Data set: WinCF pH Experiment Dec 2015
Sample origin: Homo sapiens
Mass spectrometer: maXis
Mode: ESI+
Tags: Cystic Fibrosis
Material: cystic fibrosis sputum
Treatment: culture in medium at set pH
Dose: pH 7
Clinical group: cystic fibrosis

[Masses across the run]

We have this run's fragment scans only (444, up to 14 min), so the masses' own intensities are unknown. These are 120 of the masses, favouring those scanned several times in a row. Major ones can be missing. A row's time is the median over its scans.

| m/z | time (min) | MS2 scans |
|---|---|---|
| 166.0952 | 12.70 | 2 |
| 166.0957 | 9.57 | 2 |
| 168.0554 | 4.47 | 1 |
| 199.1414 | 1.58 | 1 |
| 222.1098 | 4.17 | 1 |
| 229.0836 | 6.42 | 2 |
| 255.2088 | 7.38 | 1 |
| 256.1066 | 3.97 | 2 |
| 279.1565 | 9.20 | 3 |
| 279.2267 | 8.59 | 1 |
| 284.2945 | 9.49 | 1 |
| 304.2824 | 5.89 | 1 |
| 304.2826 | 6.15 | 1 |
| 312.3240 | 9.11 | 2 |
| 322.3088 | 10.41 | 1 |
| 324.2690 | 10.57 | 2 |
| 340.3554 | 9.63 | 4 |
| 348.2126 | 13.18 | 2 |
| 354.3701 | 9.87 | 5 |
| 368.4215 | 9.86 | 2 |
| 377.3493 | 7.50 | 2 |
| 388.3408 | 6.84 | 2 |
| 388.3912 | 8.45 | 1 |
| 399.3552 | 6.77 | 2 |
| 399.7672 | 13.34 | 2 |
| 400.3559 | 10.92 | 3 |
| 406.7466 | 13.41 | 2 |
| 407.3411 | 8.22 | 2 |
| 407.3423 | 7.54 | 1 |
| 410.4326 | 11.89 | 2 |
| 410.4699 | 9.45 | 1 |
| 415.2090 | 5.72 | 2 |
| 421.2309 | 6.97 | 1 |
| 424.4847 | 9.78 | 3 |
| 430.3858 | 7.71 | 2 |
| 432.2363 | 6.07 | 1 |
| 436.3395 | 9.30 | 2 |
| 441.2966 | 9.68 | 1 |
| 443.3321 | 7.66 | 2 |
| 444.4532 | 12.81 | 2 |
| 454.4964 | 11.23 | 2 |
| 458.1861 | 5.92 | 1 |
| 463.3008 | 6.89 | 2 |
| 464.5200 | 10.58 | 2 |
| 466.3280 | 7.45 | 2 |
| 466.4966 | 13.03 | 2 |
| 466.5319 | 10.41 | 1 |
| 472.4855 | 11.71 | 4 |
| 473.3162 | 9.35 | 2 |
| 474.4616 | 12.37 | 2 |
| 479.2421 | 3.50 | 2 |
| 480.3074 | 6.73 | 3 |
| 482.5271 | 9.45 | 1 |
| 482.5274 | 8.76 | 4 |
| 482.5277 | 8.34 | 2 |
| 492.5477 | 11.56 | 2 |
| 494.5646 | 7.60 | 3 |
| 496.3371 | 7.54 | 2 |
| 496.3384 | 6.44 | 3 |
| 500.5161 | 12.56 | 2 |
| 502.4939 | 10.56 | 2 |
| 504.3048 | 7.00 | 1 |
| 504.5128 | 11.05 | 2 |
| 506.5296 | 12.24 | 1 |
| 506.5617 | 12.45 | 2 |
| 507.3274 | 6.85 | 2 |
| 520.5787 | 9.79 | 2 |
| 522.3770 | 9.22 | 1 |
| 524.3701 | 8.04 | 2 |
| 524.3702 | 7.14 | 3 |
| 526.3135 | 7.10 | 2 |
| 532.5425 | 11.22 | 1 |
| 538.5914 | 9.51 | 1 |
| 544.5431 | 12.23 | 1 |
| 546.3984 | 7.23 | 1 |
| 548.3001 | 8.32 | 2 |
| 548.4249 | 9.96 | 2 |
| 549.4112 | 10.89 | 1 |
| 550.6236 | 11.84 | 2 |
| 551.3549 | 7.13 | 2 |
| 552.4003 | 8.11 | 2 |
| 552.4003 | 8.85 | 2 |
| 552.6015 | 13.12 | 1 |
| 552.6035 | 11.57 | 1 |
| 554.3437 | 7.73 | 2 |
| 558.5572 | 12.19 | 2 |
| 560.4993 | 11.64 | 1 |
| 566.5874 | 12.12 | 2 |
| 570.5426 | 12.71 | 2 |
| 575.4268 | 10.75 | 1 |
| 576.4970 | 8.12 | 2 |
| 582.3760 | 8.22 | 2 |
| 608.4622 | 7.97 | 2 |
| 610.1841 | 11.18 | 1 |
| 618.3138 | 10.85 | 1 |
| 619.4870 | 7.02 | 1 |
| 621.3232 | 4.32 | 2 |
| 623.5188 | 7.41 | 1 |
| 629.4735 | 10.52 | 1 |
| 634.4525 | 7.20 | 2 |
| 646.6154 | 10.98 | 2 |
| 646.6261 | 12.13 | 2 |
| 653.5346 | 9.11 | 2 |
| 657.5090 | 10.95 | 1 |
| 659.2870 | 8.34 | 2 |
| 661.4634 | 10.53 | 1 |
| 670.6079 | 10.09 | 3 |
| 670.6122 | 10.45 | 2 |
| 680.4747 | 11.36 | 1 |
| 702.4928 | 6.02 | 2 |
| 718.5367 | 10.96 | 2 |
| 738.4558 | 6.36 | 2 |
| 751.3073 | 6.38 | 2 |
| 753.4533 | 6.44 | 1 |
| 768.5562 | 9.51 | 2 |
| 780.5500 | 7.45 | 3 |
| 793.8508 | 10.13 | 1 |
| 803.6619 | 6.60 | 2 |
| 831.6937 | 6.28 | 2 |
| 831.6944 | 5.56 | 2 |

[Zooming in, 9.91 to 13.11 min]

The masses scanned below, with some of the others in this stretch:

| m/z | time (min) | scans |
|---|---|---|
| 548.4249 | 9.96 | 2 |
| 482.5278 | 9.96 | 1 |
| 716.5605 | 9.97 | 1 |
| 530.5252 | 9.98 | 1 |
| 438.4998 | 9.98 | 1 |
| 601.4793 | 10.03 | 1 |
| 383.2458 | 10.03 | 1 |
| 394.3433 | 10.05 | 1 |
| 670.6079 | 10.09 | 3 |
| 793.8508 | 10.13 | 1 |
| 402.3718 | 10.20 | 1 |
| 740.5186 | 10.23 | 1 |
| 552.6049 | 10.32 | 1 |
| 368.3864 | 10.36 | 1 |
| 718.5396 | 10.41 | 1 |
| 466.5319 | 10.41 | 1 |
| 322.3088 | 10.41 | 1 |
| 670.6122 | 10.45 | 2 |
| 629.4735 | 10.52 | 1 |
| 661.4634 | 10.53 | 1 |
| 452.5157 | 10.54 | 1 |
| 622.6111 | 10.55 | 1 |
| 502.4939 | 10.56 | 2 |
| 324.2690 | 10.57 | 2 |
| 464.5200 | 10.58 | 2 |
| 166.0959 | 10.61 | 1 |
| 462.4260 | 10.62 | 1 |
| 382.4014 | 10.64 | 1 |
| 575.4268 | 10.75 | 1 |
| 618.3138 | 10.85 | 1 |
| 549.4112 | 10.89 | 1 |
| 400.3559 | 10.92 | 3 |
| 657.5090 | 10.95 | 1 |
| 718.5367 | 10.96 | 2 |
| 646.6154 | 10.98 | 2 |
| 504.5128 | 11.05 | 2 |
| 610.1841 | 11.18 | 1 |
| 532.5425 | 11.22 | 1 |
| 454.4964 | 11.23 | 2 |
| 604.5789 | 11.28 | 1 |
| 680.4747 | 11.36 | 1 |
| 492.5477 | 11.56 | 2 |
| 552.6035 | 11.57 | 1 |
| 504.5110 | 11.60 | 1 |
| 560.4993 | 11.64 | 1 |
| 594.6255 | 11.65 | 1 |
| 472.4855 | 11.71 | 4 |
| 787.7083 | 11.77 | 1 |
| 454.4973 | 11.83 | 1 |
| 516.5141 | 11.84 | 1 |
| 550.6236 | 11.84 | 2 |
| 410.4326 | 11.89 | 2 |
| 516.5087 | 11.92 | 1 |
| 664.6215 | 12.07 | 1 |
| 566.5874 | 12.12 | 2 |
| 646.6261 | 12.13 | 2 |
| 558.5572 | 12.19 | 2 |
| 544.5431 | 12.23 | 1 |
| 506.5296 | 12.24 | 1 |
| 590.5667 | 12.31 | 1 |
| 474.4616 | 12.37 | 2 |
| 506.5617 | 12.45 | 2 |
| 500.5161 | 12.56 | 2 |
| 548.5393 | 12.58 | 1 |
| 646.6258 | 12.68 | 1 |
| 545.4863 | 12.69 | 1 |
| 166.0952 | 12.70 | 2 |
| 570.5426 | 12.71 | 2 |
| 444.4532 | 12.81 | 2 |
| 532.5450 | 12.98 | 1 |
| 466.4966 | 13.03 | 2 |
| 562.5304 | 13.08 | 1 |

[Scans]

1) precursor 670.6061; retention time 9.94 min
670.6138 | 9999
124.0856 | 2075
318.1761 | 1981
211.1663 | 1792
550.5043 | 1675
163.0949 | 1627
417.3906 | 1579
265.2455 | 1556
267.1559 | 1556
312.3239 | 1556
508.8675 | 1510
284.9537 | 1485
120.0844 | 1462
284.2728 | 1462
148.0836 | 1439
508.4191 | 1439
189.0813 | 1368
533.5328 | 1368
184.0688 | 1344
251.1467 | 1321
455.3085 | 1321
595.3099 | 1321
Best ion formula, uncertain: C42H81NNaO3+. This ion alone may not settle the call.

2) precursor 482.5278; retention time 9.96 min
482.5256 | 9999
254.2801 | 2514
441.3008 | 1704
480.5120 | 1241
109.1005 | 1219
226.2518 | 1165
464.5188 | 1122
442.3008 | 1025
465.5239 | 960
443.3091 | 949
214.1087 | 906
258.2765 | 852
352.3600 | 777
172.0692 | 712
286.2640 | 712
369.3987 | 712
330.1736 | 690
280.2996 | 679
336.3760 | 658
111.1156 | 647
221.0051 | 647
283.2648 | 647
Best ion formula, uncertain: C32H68NO+. This scan alone may not settle the call.

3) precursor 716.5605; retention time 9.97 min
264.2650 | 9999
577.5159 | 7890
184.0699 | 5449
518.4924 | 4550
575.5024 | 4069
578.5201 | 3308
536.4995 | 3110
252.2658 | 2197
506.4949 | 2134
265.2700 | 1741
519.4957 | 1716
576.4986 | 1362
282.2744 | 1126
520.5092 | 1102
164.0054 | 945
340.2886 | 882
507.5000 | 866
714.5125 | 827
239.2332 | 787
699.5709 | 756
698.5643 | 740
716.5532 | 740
Neutral losses: C6H12O6 to 536.4995. No formula scored well. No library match.

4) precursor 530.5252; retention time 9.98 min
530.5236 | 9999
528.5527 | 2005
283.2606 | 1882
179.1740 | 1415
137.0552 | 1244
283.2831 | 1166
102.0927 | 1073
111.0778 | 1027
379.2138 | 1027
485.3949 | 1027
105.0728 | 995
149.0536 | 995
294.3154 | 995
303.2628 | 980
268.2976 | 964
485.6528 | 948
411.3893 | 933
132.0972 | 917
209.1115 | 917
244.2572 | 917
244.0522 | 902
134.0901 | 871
Best ion formula, uncertain: C36H68NO+. This scan alone may not settle the call.

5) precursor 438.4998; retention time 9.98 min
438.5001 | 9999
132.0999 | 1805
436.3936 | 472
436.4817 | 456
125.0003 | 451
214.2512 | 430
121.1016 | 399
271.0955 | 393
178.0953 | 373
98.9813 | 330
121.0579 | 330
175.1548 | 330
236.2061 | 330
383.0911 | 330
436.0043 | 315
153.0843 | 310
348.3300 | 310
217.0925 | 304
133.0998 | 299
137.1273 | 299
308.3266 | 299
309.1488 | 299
Best ion formula, uncertain: C30H64N+. This scan alone may not settle the call.

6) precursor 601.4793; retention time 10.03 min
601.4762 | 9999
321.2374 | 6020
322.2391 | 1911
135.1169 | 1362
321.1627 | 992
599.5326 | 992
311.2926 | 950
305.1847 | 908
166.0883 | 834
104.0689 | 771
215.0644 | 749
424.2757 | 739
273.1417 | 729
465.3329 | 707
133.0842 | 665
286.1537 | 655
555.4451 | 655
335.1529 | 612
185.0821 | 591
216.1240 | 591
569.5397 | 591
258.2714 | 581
Small ions: 135.1169 C10H15+. No formula scored well. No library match.

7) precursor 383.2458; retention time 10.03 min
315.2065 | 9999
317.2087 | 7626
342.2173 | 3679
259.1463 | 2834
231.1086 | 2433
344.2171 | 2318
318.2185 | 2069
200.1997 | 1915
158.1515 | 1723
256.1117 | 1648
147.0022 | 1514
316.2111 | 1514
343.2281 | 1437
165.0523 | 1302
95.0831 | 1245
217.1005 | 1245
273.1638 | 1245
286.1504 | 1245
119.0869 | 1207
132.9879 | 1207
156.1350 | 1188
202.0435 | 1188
Best ion formula, uncertain: C27H31N2+. This scan alone may not settle the call. Some main peaks are unassigned, so the spectrum may be mixed.

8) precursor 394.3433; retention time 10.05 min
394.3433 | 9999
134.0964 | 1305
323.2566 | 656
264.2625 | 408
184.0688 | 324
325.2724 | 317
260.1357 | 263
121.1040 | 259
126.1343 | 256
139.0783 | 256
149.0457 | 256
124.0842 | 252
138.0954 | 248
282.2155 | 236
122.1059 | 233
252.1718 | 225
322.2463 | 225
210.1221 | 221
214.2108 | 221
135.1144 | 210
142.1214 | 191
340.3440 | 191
Best ion formula, uncertain: C28H44N+. This scan alone may not settle the call.

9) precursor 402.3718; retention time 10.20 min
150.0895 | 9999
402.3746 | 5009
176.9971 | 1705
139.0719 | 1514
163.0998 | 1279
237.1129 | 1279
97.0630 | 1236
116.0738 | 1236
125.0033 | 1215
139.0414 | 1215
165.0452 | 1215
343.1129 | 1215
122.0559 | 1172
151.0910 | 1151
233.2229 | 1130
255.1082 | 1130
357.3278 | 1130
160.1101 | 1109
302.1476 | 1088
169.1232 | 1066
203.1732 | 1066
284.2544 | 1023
Best ion formula, uncertain: C27H48NO+. This scan alone may not settle the call. Some main peaks are unassigned, so the spectrum may be mixed.

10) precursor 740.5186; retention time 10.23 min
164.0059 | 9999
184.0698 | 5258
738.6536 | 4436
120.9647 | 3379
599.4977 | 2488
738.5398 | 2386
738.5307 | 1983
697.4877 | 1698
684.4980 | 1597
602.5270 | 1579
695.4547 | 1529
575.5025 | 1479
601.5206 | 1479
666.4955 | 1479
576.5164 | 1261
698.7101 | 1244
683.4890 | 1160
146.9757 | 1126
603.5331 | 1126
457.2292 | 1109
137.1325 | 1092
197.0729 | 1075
Best ion formula, uncertain: C41H75NO8P+. This scan alone may not settle the call. Some main peaks are unassigned, so the spectrum may be mixed.

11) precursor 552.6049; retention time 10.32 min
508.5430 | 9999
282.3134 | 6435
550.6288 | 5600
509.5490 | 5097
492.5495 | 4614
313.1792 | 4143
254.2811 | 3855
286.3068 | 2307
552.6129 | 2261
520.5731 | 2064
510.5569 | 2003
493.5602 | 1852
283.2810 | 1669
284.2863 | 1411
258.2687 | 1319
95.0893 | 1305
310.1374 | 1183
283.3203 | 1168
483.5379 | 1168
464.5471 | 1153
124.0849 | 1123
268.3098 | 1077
Best ion formula, uncertain: C37H78NO+.

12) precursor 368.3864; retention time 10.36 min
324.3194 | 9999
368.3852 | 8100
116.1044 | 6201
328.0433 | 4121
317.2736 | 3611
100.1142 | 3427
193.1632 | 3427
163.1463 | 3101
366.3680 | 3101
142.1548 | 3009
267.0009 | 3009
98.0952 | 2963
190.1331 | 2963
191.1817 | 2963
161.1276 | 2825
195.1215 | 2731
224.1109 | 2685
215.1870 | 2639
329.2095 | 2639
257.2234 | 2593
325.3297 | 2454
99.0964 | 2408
Best ion formula, uncertain: C24H50NO+. This scan alone may not settle the call. Some main peaks are unassigned, so the spectrum may be mixed.

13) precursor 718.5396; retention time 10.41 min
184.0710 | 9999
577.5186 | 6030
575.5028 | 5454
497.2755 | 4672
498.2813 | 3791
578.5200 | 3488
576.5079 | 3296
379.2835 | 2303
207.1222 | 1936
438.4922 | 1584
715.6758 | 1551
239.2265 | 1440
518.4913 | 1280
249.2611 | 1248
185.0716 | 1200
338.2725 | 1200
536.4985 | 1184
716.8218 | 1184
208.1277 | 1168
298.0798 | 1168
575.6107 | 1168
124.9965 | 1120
Best ion formula, uncertain: C39H77NO8P+. This scan alone may not settle the call. (p = 0.83).
Peaks:
207.1222 C9H19O5+
379.2835 C23H39O4+
518.4913 C34H64NO2+
536.4985 C34H66NO3+ (loss of C5H11O5P)
575.5028 C37H67O4+
576.5079 C33H71NO4P+ (loss of C6H6O4)
577.5186 C37H69O4+ (loss of C2H8NO4P)

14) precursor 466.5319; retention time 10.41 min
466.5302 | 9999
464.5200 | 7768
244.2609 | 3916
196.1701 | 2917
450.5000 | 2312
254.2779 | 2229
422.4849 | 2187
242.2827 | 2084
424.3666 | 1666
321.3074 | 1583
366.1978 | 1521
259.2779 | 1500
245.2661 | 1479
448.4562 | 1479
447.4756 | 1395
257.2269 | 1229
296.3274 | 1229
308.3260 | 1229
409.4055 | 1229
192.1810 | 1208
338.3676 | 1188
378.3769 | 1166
Best ion formula, uncertain: C32H68N+. Some main peaks are unassigned, so the spectrum may be mixed.

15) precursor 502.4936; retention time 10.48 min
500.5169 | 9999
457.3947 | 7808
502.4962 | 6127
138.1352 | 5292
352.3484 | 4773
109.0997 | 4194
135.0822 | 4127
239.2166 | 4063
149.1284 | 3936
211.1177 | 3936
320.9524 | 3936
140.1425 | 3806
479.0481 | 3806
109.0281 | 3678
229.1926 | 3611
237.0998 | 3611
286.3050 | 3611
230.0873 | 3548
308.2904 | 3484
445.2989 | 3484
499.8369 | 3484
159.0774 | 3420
Best ion formula, uncertain: C32H65NNaO+. This ion alone may not settle the call. Some main peaks are unassigned, so the spectrum may be mixed.

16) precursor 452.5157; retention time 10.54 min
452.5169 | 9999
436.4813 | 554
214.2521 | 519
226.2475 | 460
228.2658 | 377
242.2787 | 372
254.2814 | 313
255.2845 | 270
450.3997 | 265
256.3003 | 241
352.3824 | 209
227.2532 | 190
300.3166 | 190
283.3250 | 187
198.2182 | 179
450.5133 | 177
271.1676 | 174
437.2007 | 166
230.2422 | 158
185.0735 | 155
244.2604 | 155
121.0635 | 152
Best ion formula, uncertain: C31H66N+.

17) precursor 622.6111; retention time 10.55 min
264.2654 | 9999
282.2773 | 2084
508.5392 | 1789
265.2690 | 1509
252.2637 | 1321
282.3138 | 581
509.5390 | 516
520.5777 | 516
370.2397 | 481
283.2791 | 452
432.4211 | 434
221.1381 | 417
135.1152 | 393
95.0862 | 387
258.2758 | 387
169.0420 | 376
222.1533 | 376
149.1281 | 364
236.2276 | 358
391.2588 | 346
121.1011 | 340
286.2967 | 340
ceramide; Cer 18:1;O2/22:0; C40H79NO3; [M+H]+. Double-bond positions are not determined.
Peaks:
282.2773 C18H36NO+
282.3138 C19H40N+
520.5777 C36H74N+ (loss of C4H6O3)

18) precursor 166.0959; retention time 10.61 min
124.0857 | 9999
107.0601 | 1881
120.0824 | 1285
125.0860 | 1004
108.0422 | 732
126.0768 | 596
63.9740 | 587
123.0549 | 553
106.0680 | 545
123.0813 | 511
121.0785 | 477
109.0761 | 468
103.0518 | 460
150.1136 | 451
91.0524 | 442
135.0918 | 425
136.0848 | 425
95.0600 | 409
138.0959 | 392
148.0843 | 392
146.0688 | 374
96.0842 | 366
C8H12N3O+; most likely C8H11N3O as [M+H]+. No structure assigned. This scan alone may not settle the call. (p = 0.89).
Peaks:
95.0600 C5H7N2+ (loss of C3H5NO)
107.0601 C6H7N2+ (loss of C2H5NO)
109.0761 C6H9N2+ (loss of C2H3NO)
123.0549 C6H7N2O+ (loss of C2H5N)
124.0857 C6H10N3+ (loss of C2H2O)
Ranked candidates for C8H11N3O [M+H]+:
N-(4,6-dimethylpyrimidin-2-yl)acetamide, CC(=O)Nc1nc(C)cc(C)n1: 0.17
something else: 0.83

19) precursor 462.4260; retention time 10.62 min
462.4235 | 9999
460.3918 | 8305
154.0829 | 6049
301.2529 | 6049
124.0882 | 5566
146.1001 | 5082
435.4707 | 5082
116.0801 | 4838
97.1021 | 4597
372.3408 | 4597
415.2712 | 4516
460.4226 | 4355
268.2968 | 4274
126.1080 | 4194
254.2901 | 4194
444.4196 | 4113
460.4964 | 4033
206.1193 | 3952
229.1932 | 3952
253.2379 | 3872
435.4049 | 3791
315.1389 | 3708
Best ion formula, uncertain: C28H57NNaO2+. This ion alone may not settle the call. Some main peaks are unassigned, so the spectrum may be mixed.

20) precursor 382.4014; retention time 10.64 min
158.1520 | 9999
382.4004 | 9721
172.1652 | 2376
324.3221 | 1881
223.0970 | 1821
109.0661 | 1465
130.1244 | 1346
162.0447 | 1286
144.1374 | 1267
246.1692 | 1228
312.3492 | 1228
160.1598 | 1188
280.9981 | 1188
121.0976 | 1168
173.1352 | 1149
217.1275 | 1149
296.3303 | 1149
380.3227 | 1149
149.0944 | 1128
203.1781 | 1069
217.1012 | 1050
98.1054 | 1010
Best ion formula, uncertain: C25H52NO+. This scan alone may not settle the call. Some main peaks are unassigned, so the spectrum may be mixed.

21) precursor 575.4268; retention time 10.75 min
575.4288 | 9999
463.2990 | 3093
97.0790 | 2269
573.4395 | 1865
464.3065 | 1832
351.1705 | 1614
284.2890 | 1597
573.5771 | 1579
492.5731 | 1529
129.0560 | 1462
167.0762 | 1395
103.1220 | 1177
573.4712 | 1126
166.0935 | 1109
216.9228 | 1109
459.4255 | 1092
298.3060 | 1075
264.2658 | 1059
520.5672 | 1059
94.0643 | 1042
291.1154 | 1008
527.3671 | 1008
Best ion formula, uncertain: C33H60NaO6+. This ion alone may not settle the call. Some main peaks are unassigned, so the spectrum may be mixed.

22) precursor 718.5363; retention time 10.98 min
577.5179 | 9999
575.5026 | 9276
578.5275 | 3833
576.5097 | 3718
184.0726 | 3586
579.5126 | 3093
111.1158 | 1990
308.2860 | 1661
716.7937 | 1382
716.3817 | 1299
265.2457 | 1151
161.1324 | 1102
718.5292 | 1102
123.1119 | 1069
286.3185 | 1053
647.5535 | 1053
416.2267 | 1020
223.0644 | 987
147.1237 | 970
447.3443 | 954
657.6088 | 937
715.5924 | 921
Ion formula C39H77NO8P+; adduct and structure open. (p = 0.97). Class: Glycerophospholipids.
Peaks:
111.1158 C8H15+
161.1324 C12H17+
184.0726 C5H15NO4P+
575.5026 C37H67O4+
576.5097 C33H71NO4P+ (loss of C6H6O4)
577.5179 C37H69O4+ (loss of C2H8NO4P)
578.5275 C33H73NO4P+ (loss of C6H4O4)
718.5292 C39H77NO8P+ (precursor)

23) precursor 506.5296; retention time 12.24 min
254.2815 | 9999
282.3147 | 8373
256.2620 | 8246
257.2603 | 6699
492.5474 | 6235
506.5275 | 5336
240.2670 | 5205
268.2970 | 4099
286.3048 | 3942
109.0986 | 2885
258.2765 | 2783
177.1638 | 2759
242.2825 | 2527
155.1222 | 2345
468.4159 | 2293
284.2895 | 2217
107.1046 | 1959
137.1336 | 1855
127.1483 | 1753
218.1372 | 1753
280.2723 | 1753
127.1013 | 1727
Small ions: 127.1483 C9H19+. Tentative formulas, best first: C34H68NO+ 0.45. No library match.

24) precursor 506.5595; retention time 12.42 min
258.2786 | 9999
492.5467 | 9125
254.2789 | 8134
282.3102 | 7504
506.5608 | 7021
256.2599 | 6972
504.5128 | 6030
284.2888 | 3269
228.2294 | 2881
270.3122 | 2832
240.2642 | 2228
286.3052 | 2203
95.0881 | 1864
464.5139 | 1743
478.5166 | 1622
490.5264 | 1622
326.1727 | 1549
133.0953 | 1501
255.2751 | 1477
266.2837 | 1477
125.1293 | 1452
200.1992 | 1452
Best ion formula, uncertain: C35H72N+. This scan alone may not settle the call. Some main peaks are unassigned, so the spectrum may be mixed.

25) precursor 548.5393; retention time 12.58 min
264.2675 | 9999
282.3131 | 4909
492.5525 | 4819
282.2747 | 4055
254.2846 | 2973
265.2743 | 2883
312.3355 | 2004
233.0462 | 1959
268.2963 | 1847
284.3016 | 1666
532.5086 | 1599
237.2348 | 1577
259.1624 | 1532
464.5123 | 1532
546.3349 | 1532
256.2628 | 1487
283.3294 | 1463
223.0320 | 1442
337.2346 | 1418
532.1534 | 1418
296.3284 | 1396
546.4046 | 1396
[M+H-H2O]+ of Cer 18:1;O2/18:0, C36H71NO3 (rule-based lipid annotation).
Peaks:
254.2846 C17H36N+
256.2628 C16H34NO+
264.2675 C18H34N+
282.3131 C19H40N+
296.3284 C20H42N+
532.5086 C35H66NO2+ (loss of CH4)

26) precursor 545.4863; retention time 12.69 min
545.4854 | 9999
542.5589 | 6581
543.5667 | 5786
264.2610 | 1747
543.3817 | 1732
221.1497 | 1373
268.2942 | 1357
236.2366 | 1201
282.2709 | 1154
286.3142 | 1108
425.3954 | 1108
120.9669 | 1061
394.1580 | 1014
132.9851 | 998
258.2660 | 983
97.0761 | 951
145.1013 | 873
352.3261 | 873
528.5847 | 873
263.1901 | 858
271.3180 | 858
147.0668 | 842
Small ions: 145.1013 C11H13+, 97.0761 C5H9N2+. No formula scored well. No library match.

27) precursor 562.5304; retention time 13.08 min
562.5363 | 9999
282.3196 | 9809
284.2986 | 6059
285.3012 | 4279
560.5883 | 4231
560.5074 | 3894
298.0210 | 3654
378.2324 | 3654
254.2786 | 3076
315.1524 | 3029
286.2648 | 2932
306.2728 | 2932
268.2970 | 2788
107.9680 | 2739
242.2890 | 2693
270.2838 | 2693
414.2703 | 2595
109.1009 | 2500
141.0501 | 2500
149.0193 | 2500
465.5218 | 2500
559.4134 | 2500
Small ions: 109.1009 C8H13+. No formula scored well. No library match.

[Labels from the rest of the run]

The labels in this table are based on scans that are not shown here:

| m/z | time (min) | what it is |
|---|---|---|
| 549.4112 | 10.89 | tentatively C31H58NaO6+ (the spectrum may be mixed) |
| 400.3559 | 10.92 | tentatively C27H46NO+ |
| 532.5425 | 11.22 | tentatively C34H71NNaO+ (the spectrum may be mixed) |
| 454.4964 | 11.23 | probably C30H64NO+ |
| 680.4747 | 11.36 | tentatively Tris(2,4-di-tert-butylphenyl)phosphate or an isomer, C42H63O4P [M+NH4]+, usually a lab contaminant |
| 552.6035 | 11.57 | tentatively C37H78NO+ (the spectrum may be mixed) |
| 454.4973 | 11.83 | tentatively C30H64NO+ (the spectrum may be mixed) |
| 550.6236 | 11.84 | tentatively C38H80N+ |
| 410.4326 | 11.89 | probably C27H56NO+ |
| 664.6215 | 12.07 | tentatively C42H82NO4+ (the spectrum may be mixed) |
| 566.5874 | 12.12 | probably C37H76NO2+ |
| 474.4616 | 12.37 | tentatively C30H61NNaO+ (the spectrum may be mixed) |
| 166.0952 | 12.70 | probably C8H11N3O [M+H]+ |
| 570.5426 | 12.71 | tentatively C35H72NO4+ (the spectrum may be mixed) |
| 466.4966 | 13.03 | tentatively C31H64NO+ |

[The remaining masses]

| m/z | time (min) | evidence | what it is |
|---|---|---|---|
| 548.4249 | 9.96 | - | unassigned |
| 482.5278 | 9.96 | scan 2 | tentatively C32H68NO+ |
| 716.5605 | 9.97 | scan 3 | unassigned |
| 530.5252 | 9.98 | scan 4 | tentatively C36H68NO+ |
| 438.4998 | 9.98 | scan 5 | tentatively C30H64N+ |
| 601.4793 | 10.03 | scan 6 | unassigned |
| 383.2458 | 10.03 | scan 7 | tentatively C27H31N2+ (the spectrum may be mixed) |
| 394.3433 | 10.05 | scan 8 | tentatively C28H44N+ |
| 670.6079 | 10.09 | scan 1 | tentatively C42H81NNaO3+ |
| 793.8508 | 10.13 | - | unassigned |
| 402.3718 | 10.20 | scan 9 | tentatively C27H48NO+ (the spectrum may be mixed) |
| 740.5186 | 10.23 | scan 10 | tentatively C41H75NO8P+ (the spectrum may be mixed) |
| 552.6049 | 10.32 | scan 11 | tentatively C37H78NO+ |
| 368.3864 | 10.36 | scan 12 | tentatively C24H50NO+ (the spectrum may be mixed) |
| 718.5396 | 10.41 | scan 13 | tentatively C39H77NO8P+ |
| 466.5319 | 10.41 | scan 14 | tentatively C32H68N+ (the spectrum may be mixed) |
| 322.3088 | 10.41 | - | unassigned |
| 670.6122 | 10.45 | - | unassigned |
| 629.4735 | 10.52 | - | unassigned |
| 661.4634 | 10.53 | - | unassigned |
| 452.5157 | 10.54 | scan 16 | tentatively C31H66N+ |
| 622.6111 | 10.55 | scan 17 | Cer 18:1;O2/22:0, C40H79NO3 [M+H]+ |
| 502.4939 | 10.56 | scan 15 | tentatively C32H65NNaO+ (the spectrum may be mixed) |
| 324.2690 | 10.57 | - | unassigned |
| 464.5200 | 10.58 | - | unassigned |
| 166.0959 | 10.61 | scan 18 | probably C8H11N3O [M+H]+ |
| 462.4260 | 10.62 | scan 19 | tentatively C28H57NNaO2+ (the spectrum may be mixed) |
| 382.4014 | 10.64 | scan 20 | tentatively C25H52NO+ (the spectrum may be mixed) |
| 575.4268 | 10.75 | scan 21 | tentatively C33H60NaO6+ (the spectrum may be mixed) |
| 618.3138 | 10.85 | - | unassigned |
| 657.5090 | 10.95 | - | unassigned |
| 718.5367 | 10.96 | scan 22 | C39H77NO8P+ |
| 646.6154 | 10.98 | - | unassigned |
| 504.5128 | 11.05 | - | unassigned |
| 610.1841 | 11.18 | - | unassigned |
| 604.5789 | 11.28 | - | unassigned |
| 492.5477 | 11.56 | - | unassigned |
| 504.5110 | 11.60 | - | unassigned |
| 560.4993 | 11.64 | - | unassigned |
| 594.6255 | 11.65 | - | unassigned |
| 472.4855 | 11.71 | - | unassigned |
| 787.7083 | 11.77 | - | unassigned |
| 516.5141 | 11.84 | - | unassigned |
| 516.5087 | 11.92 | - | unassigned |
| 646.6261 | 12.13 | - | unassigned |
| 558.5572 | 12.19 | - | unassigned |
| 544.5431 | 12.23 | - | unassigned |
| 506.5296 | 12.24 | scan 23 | unassigned |
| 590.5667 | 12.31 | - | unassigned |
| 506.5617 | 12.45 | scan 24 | tentatively C35H72N+ (the spectrum may be mixed) |
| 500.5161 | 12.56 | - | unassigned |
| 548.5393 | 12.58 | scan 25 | Cer 18:1;O2/18:0, C36H71NO3 [M+H-H2O]+ |
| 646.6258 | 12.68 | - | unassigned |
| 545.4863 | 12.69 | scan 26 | unassigned |
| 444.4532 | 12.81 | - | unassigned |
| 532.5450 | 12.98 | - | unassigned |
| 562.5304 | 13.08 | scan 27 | unassigned |